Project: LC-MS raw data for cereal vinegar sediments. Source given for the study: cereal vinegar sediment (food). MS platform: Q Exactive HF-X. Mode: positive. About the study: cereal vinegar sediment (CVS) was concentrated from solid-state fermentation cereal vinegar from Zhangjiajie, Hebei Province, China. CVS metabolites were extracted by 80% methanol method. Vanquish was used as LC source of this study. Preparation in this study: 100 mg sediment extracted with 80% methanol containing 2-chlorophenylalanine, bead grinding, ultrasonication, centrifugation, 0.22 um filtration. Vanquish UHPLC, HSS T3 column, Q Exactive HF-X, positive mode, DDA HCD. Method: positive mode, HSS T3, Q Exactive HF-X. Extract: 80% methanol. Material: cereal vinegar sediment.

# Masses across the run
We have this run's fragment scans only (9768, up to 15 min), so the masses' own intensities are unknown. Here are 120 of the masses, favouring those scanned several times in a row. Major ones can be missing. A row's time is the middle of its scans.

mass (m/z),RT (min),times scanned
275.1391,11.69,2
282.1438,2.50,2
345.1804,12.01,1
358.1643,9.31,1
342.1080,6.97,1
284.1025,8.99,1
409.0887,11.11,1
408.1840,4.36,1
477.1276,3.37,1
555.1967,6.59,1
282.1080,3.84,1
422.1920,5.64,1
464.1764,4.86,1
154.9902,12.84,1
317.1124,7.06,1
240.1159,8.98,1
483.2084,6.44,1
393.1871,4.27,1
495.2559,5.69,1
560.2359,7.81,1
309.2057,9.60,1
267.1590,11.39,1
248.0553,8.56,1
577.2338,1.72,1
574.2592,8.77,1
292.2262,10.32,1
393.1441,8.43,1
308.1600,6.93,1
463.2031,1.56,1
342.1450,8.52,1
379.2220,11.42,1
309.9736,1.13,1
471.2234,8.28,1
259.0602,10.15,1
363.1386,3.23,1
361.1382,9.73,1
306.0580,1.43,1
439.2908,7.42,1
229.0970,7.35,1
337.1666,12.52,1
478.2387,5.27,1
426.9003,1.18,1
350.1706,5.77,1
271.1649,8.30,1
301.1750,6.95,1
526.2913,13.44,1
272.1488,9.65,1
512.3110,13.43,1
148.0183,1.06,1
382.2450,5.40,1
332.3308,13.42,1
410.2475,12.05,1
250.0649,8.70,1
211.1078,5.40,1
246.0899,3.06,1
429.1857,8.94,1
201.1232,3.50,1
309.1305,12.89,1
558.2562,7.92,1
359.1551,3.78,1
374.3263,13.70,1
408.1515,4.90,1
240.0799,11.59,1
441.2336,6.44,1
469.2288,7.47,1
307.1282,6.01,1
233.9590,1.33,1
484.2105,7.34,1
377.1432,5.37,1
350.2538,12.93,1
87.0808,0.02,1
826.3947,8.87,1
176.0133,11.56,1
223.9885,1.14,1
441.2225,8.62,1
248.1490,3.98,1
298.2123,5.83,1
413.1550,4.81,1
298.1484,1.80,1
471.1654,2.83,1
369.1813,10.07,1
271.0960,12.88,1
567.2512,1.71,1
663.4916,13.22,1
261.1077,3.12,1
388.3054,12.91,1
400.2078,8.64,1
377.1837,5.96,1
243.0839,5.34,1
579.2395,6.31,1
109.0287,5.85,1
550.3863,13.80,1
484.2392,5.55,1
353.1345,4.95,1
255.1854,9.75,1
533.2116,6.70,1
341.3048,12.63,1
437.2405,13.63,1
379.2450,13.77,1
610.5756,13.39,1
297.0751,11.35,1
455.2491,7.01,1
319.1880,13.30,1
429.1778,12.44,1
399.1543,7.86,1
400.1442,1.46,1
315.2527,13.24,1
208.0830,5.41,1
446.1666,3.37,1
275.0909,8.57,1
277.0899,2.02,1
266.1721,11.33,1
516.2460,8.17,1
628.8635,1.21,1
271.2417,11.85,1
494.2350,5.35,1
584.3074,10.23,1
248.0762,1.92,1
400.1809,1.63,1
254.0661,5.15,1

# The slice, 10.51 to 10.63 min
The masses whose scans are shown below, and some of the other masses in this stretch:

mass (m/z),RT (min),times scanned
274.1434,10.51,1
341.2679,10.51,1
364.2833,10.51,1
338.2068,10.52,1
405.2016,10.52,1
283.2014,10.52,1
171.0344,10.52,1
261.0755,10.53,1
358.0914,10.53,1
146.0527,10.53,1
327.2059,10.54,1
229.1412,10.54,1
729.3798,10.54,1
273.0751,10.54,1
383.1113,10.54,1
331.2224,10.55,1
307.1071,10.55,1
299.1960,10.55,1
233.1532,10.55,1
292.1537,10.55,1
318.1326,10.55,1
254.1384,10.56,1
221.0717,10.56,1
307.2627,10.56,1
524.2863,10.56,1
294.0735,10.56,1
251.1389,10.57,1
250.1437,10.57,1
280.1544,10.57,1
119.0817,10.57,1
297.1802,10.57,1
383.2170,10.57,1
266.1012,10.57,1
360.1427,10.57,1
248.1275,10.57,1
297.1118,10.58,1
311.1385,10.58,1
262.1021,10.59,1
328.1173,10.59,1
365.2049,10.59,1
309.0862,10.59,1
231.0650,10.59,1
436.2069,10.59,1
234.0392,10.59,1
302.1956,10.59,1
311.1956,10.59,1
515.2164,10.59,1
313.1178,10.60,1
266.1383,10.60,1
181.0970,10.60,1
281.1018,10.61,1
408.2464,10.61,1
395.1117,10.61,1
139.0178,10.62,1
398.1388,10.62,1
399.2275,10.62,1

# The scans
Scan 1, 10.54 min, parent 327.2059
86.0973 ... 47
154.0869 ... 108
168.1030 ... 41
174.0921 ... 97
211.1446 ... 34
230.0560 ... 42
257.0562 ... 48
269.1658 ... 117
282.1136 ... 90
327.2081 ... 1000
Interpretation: Likely metal adduct ion.

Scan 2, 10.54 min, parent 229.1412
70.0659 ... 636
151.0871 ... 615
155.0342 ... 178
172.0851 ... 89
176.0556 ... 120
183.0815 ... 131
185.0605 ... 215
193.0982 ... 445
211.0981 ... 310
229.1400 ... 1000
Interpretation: Fragments with one fitting formula: 70.0659 C4H8N+. Often a marker: 70.0659 (proline immonium); isomers are possible. No formula scored well. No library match.

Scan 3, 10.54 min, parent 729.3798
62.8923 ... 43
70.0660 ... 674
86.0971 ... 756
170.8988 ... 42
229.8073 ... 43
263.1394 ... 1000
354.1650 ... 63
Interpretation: Fragments with one fitting formula: 86.0971 C5H12N+, 70.0660 C4H8N+. Often a marker: 86.0971 (leucine or isoleucine immonium), 70.0660 (proline immonium); isomers are possible. Candidate ion formulas, none certain: C35H57N2O14+, score 0.23. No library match.

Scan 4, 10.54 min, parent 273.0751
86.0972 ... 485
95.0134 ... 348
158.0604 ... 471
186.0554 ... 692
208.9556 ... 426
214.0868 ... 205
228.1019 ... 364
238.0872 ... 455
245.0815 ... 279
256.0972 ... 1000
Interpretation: Losses from the precursor: CO to 245.0815. Fragments with one fitting formula: 95.0134 C5H3O2+, 86.0972 C5H12N+. Often a marker: 86.0972 (leucine or isoleucine immonium); isomers are possible. No formula scored well. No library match.

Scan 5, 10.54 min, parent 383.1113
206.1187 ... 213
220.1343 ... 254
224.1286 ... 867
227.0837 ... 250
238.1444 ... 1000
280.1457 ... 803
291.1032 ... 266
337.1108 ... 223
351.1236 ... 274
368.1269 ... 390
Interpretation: No formula scored well. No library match.

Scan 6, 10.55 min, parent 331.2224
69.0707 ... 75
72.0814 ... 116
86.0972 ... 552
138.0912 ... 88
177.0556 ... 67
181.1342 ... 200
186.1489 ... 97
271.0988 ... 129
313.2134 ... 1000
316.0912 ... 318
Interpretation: Best ion formula, uncertain: C16H31N2O5+.
Peak assignments: 69.0707 C5H9+ | 72.0814 C4H10N+ | 86.0972 C5H12N+ | 138.0912 C8H12NO+ | 177.0556 C10H9O3+ | 181.1342 C10H17N2O+ | 186.1489 C10H20NO2+ | 313.2134 C16H29N2O4+ (H2O lost)

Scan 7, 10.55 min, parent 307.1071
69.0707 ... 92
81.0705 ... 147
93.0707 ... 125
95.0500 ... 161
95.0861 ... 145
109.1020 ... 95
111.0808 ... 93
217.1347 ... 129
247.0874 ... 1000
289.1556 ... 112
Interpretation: Best ion formula, uncertain: C18H15N2O3+. The call may need more than this one scan.
Peak assignments: 81.0705 C6H9+ | 93.0707 C7H9+ | 95.0500 C6H7O+ | 247.0874 C16H11N2O+ (C2H4O2 lost)

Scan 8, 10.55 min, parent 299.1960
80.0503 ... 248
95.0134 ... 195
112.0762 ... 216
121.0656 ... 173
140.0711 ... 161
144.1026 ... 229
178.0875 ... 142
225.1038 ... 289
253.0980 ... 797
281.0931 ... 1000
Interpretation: Fragments with one fitting formula: 144.1026 C7H14NO2+, 140.0711 C7H10NO2+, 121.0656 C8H9O+, 112.0762 C6H10NO+, 95.0134 C5H3O2+, 80.0503 C5H6N+. No formula scored well. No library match.

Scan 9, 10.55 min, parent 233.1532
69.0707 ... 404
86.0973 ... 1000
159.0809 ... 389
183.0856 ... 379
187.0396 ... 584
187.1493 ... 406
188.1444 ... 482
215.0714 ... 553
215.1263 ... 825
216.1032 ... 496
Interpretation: Losses from the precursor: CH2O2 to 187.1493. Fragments with one fitting formula: 69.0707 C5H9+. No formula scored well. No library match.

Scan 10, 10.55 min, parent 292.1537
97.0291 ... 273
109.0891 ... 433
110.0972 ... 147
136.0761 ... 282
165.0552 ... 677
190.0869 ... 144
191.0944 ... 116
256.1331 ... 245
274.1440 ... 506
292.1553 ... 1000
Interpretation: The ion is C16H22NO4+.
Peak assignments: 97.0291 C5H5O2+ | 110.0972 C7H12N+ | 136.0761 C8H10NO+ | 165.0552 C9H9O3+ | 190.0869 C11H12NO2+ | 191.0944 C11H13NO2+• | 274.1440 C16H20NO3+ (H2O lost) | 292.1553 C16H22NO4+ (precursor)

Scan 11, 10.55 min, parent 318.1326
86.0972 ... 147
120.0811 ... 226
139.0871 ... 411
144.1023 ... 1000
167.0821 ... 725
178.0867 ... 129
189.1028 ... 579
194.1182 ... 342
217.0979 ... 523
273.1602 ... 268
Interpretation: Reads as calcium adduct ion (CaC11H24N3O5+).

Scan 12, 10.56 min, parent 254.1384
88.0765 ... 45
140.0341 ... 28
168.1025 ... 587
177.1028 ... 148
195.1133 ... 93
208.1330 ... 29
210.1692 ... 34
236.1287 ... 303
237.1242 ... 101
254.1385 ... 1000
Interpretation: The ion is C13H20NO4+.
Peak assignments: 88.0765 C4H10NO+ | 140.0341 C6H6NO3+ | 168.1025 C9H14NO2+ (C4H6O2 lost) | 236.1287 C13H18NO3+ (H2O lost) | 254.1385 C13H20NO4+ (precursor)

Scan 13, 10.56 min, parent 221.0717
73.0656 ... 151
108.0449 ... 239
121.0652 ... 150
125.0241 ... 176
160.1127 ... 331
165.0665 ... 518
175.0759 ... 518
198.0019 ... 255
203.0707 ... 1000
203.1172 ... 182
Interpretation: Fragments with one fitting formula: 121.0652 C8H9O+. No formula scored well. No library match.

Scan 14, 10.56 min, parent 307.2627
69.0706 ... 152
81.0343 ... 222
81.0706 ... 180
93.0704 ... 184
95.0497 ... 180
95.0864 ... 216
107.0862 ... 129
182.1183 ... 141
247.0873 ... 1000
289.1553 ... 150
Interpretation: C20H35O2+; most likely C20H34O2 as [M+H]+. No structure assigned.
Peak assignments: 69.0706 C5H9+ | 81.0343 C5H5O+ | 81.0706 C6H9+ | 93.0704 C7H9+ | 95.0497 C6H7O+ | 95.0864 C7H11+ | 107.0862 C8H11+

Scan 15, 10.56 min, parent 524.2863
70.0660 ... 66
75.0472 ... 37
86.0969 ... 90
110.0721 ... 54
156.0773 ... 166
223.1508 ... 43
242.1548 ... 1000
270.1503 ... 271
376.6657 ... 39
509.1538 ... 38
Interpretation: Fragments with one fitting formula: 156.0773 C6H10N3O2+, 110.0721 C5H8N3+, 86.0969 C5H12N+. Candidate ion formulas, none certain: C28H38N5O5+, score 0.19. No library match.

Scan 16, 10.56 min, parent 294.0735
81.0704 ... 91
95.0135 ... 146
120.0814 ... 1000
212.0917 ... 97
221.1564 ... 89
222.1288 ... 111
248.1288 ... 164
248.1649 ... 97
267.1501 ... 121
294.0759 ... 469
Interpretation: C15H13NNaO4+; most likely C15H13NO4 as [M+Na]+. No structure assigned. Another ion of the same compound would help confirm this.
Peak assignments: 81.0704 C6H9+ | 95.0135 C5H3O2+ | 120.0814 C8H10N+ | 294.0759 C15H13NNaO4+ (precursor)

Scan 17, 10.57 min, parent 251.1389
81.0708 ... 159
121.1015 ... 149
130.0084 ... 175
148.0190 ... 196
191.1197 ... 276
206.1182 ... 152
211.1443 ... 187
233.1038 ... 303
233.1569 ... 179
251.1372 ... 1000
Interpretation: Losses from the precursor: CH3NO to 206.1182, C2H4O2 to 191.1197. Fragments with one fitting formula: 121.1015 C9H13+. No formula scored well. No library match.

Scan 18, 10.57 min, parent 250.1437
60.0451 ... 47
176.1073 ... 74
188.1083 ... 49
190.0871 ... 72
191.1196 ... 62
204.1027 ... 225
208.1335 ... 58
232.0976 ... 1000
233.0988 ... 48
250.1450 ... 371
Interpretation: Best ion formula, uncertain: C14H20NO3+.

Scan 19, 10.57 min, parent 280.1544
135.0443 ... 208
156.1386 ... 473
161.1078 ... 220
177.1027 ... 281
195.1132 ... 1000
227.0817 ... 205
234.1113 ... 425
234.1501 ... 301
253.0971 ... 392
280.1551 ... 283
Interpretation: Best ion formula, uncertain: C15H22NO4+.

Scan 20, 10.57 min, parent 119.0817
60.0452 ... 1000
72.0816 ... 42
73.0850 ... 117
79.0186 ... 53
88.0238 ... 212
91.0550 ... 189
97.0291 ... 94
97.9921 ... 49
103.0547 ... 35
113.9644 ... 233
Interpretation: Best ion formula, uncertain: C4H11N2O2+. Another ion of the same compound would help confirm this.
Peak assignments: 60.0452 C2H6NO+ (C2H5NO lost)

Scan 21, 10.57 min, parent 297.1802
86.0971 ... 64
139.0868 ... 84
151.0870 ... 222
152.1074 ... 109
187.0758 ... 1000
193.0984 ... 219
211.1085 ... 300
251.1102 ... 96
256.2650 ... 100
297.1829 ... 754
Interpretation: Best ion formula, uncertain: C15H25N2O4+. Another ion of the same compound would help confirm this.
Peak assignments: 86.0971 C5H12N+ | 139.0868 C7H11N2O+ | 151.0870 C8H11N2O+ | 152.1074 C9H14NO+ | 187.0758 C12H11O2+ | 193.0984 C10H13N2O2+ | 211.1085 C10H15N2O3+ (C5H10O lost) | 297.1829 C15H25N2O4+ (precursor)

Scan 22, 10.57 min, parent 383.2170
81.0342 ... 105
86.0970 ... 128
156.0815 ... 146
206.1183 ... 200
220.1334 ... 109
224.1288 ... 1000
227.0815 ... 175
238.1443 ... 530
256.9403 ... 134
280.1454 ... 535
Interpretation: Fragments with one fitting formula: 156.0815 C11H10N+, 86.0970 C5H12N+, 81.0342 C5H5O+. No formula scored well. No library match.

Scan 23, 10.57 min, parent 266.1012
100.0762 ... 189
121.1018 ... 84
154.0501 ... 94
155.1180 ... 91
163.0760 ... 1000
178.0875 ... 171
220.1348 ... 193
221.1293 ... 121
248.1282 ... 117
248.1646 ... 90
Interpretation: C13H16NO5+; most likely C13H15NO5 as [M+H]+. No structure assigned. A better scan would help confirm this.
Peak assignments: 100.0762 C5H10NO+ | 121.1018 C9H13+ | 154.0501 C7H8NO3+ | 163.0760 C10H11O2+ | 178.0875 C10H12NO2+ (C3H4O3 lost)

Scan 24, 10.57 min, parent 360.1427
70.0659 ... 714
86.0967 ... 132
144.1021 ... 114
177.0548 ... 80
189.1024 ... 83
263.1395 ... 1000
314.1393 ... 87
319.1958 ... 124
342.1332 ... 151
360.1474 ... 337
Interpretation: Losses from the precursor: H2O to 342.1332. Fragments with one fitting formula: 144.1021 C7H14NO2+, 86.0967 C5H12N+, 70.0659 C4H8N+. Often a marker: 70.0659 (proline immonium); isomers are possible. No formula scored well. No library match.

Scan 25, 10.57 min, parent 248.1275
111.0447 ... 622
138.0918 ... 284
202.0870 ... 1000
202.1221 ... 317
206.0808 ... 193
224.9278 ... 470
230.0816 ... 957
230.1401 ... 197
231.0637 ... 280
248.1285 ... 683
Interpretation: Best ion formula, uncertain: C14H18NO3+.
Peak assignments: 111.0447 C6H7O2+ | 138.0918 C8H12NO+ | 202.0870 C12H12NO2+ (C2H6O lost) | 248.1285 C14H18NO3+ (precursor)

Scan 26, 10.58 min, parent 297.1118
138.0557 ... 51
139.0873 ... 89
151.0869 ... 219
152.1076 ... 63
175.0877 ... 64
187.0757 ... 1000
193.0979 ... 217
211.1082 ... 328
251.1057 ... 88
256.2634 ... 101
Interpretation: Best ion formula, uncertain: C18H17O4+.
Peak assignments: 187.0757 C12H11O2+

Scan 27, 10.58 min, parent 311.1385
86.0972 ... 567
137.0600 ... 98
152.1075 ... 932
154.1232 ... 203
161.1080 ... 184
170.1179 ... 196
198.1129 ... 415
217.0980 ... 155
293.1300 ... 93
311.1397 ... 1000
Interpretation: C18H19N2O3+; most likely C18H18N2O3 as [M+H]+. No structure assigned.
Peak assignments: 86.0972 C5H12N+ | 137.0600 C8H9O2+ | 152.1075 C9H14NO+ | 161.1080 C10H13N2+ | 217.0980 C12H13N2O2+ (C6H6O lost) | 293.1300 C18H17N2O2+ (H2O lost) | 311.1397 C18H19N2O3+ (precursor)

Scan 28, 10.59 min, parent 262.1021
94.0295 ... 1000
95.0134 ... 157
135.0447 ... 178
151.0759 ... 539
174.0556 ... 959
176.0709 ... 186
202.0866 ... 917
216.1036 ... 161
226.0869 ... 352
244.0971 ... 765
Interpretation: Fragments with one fitting formula: 95.0134 C5H3O2+, 94.0295 C5H4NO+. No formula scored well. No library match.

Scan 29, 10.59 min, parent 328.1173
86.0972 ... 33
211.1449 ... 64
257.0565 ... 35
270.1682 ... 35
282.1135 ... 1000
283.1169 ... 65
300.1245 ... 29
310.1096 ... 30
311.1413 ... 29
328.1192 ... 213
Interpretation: Best ion formula, uncertain: C18H18NO5+.
Peak assignments: 282.1135 C17H16NO3+ (CH2O2 lost) | 328.1192 C18H18NO5+ (precursor)

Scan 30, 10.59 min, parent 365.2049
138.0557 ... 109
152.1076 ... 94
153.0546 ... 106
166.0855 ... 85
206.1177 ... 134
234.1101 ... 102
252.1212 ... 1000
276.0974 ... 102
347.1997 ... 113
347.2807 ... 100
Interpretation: Fragments with one fitting formula: 152.1076 C9H14NO+, 138.0557 C7H8NO2+. No formula scored well. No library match.

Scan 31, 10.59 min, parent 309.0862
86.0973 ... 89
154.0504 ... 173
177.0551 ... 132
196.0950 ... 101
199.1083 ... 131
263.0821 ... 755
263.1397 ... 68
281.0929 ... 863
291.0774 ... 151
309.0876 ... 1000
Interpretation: C17H13N2O4+; most likely C17H12N2O4 as [M+H]+. No structure assigned.
Possible structures for C17H12N2O4 [M+H]+ (probability): Flazin, O=C(O)c1cc2c([nH]c3ccccc32)c(-c2ccc(CO)o2)n1 46% | something else 54%
Peak assignments: 154.0504 C7H8NO3+ | 177.0551 C10H9O3+ | 263.0821 C16H11N2O2+ (CH2O2 lost) | 281.0929 C16H13N2O3+ (CO lost) | 291.0774 C17H11N2O3+ (H2O lost) | 309.0876 C17H13N2O4+ (precursor)

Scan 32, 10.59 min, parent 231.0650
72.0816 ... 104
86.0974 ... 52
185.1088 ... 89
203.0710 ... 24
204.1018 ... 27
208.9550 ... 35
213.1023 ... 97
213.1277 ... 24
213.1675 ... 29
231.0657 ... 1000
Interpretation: Losses from the precursor: CO to 203.0710. Fragments with one fitting formula: 72.0816 C4H10N+. No formula scored well. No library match.

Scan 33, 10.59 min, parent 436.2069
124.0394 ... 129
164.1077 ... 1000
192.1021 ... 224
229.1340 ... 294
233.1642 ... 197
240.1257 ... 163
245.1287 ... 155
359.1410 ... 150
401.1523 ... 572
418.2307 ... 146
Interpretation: Fragments with one fitting formula: 164.1077 C10H14NO+, 124.0394 C6H6NO2+. No formula scored well. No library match.

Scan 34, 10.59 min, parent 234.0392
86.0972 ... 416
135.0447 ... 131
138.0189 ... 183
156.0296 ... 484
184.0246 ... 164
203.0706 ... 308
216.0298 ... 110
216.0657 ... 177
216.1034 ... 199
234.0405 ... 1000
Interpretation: C11H8NO5+; most likely C11H7NO5 as [M+H]+. No structure assigned.

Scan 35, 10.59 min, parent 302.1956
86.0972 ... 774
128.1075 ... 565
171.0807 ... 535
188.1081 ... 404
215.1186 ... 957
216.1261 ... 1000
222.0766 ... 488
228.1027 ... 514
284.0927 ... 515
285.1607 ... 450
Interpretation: Best ion formula, uncertain: C15H28NO5+. A better scan would help confirm this. Much of the strong signal is not assigned to this ion.

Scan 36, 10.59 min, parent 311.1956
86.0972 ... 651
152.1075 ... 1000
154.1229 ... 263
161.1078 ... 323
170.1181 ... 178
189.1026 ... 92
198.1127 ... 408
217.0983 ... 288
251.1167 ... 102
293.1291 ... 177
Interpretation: Candidate ion formulas, none certain: C16H27N2O4+, score 0.62. Top candidate: [M+H]+ of C16H26N2O4. Assuming C16H27N2O4+: assigned ions: 198.1127 C10H16NO3+, 170.1181 C9H16NO2+, 161.1078 C10H13N2+, 154.1229 C9H16NO+, 152.1075 C9H14NO+, 86.0972 C5H12N+. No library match.

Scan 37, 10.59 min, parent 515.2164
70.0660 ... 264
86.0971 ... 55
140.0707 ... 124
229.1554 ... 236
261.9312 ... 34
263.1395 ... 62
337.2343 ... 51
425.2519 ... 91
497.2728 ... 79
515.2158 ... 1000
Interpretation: Fragments with one fitting formula: 140.0707 C7H10NO2+, 86.0971 C5H12N+. Often a marker: 86.0971 (leucine or isoleucine immonium); isomers are possible. No formula scored well. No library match.

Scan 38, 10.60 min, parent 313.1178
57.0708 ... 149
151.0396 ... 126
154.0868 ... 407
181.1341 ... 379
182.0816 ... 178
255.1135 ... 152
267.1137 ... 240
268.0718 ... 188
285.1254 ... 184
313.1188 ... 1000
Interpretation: The ion is C17H17N2O4+. Another ion of the same compound would help confirm this.
Peak assignments: 57.0708 C4H9+ | 151.0396 C8H7O3+ | 154.0868 C8H12NO2+ | 182.0816 C9H12NO3+ | 255.1135 C15H15N2O2+ (C2H2O2 lost) | 267.1137 C16H15N2O2+ (CH2O2 lost) | 285.1254 C16H17N2O3+ (CO lost) | 313.1188 C17H17N2O4+ (precursor)

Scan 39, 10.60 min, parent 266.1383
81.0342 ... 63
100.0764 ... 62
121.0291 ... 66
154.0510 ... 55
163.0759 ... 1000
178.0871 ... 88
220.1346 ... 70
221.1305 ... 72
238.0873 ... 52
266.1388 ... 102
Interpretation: The ion is C14H20NO4+.
Peak assignments: 81.0342 C5H5O+ | 100.0764 C5H10NO+ | 121.0291 C7H5O2+ | 154.0510 C7H8NO3+ | 163.0759 C10H11O2+ | 178.0871 C10H12NO2+ (C4H8O2 lost) | 220.1346 C13H18NO2+ (CH2O2 lost) | 266.1388 C14H20NO4+ (precursor)

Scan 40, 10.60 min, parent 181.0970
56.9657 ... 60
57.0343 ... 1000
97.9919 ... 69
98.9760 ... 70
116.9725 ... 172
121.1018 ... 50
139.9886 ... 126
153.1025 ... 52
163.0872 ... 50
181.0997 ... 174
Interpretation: The ion is C9H13N2O2+.
Peak assignments: 57.0343 C3H5O+ | 153.1025 C8H13N2O+ (CO lost) | 163.0872 C9H11N2O+ (H2O lost) | 181.0997 C9H13N2O2+ (precursor)

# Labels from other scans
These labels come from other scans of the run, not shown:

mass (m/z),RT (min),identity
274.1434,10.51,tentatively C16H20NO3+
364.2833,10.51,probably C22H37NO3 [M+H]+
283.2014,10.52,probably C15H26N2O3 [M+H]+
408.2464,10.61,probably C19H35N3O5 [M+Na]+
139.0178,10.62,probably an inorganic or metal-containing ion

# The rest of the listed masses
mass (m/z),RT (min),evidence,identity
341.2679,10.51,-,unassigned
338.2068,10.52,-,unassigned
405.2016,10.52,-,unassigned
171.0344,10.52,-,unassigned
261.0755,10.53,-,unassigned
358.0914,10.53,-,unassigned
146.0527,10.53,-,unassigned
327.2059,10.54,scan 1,probably a metal adduct ion
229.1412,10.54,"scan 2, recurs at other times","unassigned (perhaps background, or a peak's tail)"
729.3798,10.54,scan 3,unassigned
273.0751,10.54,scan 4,unassigned
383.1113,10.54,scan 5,unassigned
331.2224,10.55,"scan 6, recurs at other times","tentatively C16H31N2O5+ (perhaps background, or a peak's tail)"
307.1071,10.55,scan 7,tentatively C18H15N2O3+
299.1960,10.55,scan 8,unassigned
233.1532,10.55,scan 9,unassigned
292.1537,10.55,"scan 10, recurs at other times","C16H22NO4+ (perhaps background, or a peak's tail)"
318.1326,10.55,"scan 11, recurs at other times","probably a calcium adduct ion (perhaps background, or a peak's tail)"
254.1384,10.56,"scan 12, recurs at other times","C13H20NO4+ (perhaps background, or a peak's tail)"
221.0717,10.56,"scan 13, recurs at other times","unassigned (perhaps background, or a peak's tail)"
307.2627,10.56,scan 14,probably C20H34O2 [M+H]+
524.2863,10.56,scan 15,unassigned
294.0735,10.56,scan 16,probably C15H13NO4 [M+Na]+
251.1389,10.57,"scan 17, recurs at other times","unassigned (perhaps background, or a peak's tail)"
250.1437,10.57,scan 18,tentatively C14H20NO3+
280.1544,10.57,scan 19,tentatively C15H22NO4+
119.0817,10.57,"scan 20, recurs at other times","tentatively C4H11N2O2+ (perhaps background, or a peak's tail)"
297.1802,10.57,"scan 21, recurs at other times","tentatively C15H25N2O4+ (perhaps background, or a peak's tail)"
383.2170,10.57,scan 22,unassigned
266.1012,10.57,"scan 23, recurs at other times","probably C13H15NO5 [M+H]+ (perhaps background, or a peak's tail)"
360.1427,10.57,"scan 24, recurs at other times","unassigned (perhaps background, or a peak's tail)"
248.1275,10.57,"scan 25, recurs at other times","tentatively C14H18NO3+ (perhaps background, or a peak's tail)"
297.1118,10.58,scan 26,tentatively C18H17O4+
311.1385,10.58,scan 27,probably C18H18N2O3 [M+H]+
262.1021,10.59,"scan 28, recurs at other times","unassigned (perhaps background, or a peak's tail)"
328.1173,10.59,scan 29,tentatively C18H18NO5+
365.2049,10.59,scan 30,unassigned
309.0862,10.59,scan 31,probably C17H12N2O4 [M+H]+
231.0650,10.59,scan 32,unassigned
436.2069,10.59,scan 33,unassigned
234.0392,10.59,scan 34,probably C11H7NO5 [M+H]+
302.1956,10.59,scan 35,tentatively C15H28NO5+ (the spectrum may be mixed)
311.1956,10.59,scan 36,unassigned
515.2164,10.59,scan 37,unassigned
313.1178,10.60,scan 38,probably C17H17N2O4+
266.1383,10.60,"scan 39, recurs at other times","C14H20NO4+ (perhaps background, or a peak's tail)"
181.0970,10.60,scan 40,C9H13N2O2+
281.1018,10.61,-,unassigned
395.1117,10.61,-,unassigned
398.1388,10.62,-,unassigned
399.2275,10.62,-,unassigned